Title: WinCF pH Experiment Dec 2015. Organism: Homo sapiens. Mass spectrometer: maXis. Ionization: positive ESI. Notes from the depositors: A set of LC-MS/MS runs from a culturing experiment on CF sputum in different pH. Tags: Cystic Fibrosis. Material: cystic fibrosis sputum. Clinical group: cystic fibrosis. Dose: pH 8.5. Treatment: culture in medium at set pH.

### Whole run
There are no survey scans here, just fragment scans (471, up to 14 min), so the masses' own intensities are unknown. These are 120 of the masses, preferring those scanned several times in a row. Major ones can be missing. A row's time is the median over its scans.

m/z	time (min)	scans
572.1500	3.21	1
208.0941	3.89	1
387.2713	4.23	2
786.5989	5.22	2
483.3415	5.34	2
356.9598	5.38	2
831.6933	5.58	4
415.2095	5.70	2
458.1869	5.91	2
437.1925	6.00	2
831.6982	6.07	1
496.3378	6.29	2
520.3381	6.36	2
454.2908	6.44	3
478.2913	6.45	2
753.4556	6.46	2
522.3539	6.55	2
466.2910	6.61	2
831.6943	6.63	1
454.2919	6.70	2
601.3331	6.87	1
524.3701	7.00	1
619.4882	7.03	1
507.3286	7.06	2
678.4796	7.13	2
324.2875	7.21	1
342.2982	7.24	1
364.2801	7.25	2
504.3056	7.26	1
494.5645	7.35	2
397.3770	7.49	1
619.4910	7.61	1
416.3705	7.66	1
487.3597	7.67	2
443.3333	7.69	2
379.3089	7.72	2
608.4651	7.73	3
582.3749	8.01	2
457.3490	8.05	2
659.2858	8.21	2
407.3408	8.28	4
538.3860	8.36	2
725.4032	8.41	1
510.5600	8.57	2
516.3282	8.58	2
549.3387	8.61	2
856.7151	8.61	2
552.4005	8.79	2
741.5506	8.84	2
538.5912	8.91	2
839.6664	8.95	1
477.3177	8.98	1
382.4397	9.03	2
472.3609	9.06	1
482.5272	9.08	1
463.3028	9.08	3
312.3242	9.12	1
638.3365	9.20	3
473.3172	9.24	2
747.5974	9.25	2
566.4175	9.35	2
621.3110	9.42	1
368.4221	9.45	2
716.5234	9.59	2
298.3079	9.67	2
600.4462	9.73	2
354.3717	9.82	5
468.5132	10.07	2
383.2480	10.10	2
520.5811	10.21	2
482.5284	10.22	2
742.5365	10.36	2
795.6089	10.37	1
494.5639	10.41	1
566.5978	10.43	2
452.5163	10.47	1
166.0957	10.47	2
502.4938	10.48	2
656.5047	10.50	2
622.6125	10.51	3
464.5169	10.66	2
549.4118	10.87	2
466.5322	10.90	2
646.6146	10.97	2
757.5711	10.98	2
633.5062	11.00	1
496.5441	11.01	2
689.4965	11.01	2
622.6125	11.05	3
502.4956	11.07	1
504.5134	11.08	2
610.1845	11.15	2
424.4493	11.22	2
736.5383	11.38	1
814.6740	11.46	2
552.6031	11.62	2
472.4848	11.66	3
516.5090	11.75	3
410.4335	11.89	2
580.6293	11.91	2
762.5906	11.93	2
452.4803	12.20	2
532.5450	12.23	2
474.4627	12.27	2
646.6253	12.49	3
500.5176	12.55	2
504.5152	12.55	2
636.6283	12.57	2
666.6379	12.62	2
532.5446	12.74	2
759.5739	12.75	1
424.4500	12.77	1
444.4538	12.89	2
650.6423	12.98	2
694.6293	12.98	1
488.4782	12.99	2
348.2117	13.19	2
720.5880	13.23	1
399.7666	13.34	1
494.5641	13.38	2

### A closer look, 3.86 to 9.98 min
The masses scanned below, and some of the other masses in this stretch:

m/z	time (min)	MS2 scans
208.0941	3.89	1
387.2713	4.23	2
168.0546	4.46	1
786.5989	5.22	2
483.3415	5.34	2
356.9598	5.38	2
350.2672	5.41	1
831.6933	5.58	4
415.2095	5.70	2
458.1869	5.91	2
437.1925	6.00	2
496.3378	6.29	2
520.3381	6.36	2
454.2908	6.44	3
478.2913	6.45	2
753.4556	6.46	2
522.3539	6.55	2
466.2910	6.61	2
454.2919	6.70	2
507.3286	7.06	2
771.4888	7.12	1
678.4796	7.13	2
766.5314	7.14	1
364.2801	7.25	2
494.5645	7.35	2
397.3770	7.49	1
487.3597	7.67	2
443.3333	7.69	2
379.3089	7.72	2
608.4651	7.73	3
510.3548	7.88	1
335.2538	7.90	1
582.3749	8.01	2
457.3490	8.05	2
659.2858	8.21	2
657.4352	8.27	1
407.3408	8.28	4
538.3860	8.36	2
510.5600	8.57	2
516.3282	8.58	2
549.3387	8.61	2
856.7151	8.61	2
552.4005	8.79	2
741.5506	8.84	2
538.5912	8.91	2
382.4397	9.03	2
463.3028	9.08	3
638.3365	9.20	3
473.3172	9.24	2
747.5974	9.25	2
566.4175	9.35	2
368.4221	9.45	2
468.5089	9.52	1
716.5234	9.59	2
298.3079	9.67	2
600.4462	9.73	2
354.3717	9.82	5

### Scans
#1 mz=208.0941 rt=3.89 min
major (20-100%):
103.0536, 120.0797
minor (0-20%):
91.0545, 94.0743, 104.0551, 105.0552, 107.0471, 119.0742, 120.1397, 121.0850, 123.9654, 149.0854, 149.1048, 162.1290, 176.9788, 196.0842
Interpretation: Likely formula C11H13NO3 ([M+H]+, ion C11H14NO3+). This scan alone may not settle the call. (p = 0.71).
Candidates for C11H13NO3 [M+H]+, with the chance of each: N-acetylphenylalanine, CC(=O)NC(Cc1ccccc1)C(=O)O (0.18) | something else (0.82)

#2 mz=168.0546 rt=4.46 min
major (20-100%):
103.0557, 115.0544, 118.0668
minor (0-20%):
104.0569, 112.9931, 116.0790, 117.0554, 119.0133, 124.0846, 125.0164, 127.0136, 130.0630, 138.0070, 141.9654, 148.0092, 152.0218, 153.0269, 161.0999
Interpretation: Low-mass fragments fit 115.0544 C9H7+. Formula: undetermined. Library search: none.

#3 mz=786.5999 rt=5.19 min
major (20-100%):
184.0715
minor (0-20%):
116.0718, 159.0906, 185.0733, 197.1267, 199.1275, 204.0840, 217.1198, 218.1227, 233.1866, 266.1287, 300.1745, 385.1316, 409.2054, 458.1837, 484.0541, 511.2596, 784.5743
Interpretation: Lipid: PC 36:2 (C44H84NO8P, [M+H]+). Only the total of carbons and double bonds is known.

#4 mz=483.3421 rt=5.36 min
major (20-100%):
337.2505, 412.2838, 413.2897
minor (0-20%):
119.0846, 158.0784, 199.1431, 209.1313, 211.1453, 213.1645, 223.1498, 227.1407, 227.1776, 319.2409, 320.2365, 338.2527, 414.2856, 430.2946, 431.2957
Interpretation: [M+NH4]+ of C26H43NO6. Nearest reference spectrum glycocholic acid, C1(O)CC2C(C(O)CC3CC(O)CCC32C)C2CCC(C(C)CCC(=O)NCC(=O)O)C12C; the fit is partial, so an isomer is as likely. Belongs to Lipids and lipid-like molecules > Steroids and steroid derivatives.

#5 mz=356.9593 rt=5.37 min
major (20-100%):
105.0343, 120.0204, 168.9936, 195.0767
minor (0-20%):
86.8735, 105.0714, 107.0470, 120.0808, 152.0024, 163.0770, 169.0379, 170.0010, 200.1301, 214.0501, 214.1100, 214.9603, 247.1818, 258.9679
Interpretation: Low-mass fragments fit 120.0808 C8H10N+. Formula: undetermined. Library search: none.

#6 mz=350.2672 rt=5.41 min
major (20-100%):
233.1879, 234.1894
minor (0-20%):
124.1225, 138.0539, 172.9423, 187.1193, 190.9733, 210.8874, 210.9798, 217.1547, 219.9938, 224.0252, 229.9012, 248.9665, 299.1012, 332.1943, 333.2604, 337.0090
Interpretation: Assigned ions: 233.1879 C16H25O+, 138.0539 C7H8NO2+. Ion formula C21H36NO3+; adduct and structure open. (p = 0.97)

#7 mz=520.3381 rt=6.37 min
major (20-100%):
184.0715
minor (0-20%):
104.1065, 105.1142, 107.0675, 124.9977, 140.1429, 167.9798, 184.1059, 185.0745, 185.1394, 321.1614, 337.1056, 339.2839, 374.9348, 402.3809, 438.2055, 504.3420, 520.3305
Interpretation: Fragment formulas: 184.0715 C5H15NO4P+, 140.1429 C9H18N+, 104.1065 C5H14NO+. LPC 18:2, C26H50NO7P, [M+H]+; lysophosphatidylcholine by its class-specific fragments.

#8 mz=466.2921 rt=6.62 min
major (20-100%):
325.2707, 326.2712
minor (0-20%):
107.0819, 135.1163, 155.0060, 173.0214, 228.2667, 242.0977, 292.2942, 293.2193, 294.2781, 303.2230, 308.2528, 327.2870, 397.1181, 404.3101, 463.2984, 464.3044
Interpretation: Assigned product ions: 325.2707 C20H37O3+, 294.2781 C19H36NO+. [M+H]+ of LPE 17:1, C22H44NO7P (rule-based lipid annotation).

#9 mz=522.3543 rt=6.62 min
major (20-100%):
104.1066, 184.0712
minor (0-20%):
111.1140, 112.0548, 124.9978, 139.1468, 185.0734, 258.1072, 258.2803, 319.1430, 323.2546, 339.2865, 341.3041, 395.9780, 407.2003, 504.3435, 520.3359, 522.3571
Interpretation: lysophosphatidylcholine; LPC 18:1; C26H52NO7P; [M+H]+. Double-bond position and branching are not determined.

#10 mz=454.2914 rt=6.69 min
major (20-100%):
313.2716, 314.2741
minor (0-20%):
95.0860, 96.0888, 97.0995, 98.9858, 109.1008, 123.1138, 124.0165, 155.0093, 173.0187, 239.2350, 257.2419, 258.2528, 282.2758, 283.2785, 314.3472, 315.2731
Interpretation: Fragments: 313.2716 C19H37O3+, 239.2350 C16H31O+, 155.0093 C3H8O5P+, 109.1008 C8H13+. [M+H]+ of LPE 16:0, C21H44NO7P (rule-based lipid annotation).

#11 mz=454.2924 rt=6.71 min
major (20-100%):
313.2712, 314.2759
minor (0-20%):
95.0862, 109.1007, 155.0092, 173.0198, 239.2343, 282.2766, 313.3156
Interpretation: LPE 16:0, C21H44NO7P, [M+H]+; lysophosphatidylethanolamine by its class-specific fragments. The spectrum gives chain length, not branching or attachment site.

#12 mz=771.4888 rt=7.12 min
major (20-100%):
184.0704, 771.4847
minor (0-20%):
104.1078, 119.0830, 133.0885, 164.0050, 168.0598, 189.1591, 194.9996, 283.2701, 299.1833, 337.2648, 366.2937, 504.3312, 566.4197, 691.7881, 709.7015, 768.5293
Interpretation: Tentative composition C40H72N2O10P+.

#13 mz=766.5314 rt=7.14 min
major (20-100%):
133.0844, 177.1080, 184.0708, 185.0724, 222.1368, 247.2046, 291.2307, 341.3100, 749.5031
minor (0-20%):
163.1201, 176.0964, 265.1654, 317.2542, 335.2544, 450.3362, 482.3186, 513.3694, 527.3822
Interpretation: Mass differences fit NH3 to 749.5031. Tentative composition C43H77NO8P+.

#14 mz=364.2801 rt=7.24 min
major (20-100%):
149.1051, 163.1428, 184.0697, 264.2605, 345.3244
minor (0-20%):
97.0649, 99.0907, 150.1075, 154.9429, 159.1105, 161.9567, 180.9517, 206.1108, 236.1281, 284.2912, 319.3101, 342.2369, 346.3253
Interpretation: Low-mass fragments fit 163.1428 C7H19N2O2+, 99.0907 C5H11N2+, 97.0649 C6H9O+. Formula: undetermined. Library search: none.

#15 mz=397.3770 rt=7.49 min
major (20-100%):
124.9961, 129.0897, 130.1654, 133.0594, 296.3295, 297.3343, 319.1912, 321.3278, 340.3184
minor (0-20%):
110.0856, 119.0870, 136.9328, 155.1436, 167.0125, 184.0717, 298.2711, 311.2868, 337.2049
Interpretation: Low-mass fragments fit 155.1436 C10H19O+. Formula candidates: C24H49N2O2+, score 0.22. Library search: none.

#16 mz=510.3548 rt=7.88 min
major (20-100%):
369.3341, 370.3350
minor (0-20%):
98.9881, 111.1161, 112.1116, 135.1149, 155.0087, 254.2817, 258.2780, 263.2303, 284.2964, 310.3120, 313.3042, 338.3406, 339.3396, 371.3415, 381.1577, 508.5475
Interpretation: [M+H]+ of LPE 20:0, C25H52NO7P (rule-based lipid annotation). The spectrum gives chain length, not branching or attachment site.

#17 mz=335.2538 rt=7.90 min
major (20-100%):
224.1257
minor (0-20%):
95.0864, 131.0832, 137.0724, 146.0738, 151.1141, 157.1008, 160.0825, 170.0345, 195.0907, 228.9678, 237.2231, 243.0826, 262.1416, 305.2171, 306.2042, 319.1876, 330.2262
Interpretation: Formula: undetermined. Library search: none.

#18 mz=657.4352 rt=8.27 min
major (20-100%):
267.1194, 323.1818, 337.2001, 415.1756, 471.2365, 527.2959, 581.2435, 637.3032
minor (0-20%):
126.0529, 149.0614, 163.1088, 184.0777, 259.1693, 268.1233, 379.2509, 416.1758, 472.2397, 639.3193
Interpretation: Formula: undetermined. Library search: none.

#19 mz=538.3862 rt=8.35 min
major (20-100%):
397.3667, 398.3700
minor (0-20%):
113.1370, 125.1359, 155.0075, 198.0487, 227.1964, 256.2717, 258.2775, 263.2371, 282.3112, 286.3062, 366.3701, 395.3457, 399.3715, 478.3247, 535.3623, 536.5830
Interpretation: Assigned product ions: 397.3667 C25H49O3+, 366.3701 C24H48NO+. Level 3: LPE 22:0 | C27H56NO7P | [M+H]+. The spectrum gives chain length, not branching or attachment site.

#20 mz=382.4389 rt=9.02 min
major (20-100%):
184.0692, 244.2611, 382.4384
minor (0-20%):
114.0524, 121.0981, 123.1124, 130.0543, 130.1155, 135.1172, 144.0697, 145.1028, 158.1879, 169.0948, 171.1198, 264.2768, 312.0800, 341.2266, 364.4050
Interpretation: Tentative composition C26H56N+. This scan alone may not settle the call. Much of the strong signal is not assigned to this ion.

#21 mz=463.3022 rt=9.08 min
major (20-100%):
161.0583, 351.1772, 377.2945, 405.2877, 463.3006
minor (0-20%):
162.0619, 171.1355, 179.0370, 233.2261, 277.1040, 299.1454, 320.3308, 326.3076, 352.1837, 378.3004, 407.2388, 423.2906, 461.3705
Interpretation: Mass differences fit C4H8 to 407.2388. Peaks explained: 351.1772 C19H27O6+, 161.0583 C10H9O2+. Tentative composition C27H43O6+.

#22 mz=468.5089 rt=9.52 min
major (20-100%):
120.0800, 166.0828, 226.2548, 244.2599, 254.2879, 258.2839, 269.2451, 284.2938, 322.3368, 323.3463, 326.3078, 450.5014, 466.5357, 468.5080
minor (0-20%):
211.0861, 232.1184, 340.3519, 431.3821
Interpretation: Mass differences fit H2O to 450.5014. Low-mass fragments fit 120.0800 C8H10N+. Formula: undetermined. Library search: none.

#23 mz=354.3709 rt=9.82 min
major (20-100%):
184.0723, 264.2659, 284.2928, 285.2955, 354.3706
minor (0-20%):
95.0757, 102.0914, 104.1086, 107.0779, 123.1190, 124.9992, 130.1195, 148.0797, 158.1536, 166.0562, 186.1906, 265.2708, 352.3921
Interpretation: Low-mass fragments fit 102.0914 C5H12NO+. Formula: undetermined. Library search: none.

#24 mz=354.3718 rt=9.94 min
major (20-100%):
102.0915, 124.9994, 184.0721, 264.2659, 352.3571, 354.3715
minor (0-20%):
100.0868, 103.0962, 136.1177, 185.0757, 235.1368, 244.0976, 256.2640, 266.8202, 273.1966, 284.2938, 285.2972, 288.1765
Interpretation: Low-mass fragments fit 102.0915 C5H12NO+. Formula: undetermined. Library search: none.

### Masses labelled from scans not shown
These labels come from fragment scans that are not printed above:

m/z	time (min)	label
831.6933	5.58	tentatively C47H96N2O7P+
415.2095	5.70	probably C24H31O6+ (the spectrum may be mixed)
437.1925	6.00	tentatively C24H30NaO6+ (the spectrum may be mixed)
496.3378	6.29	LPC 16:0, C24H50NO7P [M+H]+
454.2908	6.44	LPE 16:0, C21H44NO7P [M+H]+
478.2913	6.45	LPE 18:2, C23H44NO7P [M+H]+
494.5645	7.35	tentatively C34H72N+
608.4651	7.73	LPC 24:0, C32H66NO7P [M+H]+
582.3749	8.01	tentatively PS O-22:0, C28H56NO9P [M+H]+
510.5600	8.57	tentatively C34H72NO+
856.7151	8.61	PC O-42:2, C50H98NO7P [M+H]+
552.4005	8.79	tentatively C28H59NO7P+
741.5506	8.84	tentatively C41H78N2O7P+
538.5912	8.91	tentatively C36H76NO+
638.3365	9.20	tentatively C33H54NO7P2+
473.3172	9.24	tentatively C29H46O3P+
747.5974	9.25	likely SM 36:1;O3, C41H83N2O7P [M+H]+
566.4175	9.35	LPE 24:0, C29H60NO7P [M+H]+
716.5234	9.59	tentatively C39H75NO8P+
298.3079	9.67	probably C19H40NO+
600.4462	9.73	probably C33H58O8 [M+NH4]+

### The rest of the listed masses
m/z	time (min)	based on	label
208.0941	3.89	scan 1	probably C11H13NO3 [M+H]+
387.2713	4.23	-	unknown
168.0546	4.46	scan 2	unknown
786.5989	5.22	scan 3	PC 36:2, C44H84NO8P [M+H]+
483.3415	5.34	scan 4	tentatively glycocholic acid or an isomer, C26H43NO6 [M+NH4]+
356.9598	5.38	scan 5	unknown
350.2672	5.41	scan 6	C21H36NO3+
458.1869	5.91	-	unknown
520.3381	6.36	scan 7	LPC 18:2, C26H50NO7P [M+H]+
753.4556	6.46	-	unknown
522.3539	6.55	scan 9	LPC 18:1, C26H52NO7P [M+H]+
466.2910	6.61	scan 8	LPE 17:1, C22H44NO7P [M+H]+
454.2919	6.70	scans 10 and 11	LPE 16:0, C21H44NO7P [M+H]+
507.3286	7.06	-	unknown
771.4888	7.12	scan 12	tentatively C40H72N2O10P+
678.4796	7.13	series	likely a PEG-type polymer or detergent, in a series 44.026 Da apart in neutral mass
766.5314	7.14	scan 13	tentatively C43H77NO8P+, in a PEG-type series, so probably a contaminant
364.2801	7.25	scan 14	unknown
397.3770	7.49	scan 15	unknown
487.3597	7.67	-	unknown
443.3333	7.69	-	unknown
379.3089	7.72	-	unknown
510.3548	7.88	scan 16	LPE 20:0, C25H52NO7P [M+H]+
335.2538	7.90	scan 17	unknown
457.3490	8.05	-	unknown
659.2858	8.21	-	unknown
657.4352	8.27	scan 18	unknown
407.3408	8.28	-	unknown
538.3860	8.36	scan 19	LPE 22:0, C27H56NO7P [M+H]+
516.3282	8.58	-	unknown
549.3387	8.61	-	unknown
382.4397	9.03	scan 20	tentatively C26H56N+ (the spectrum may be mixed)
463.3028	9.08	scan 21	tentatively C27H43O6+
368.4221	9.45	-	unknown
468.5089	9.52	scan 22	unknown
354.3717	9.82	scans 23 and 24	unknown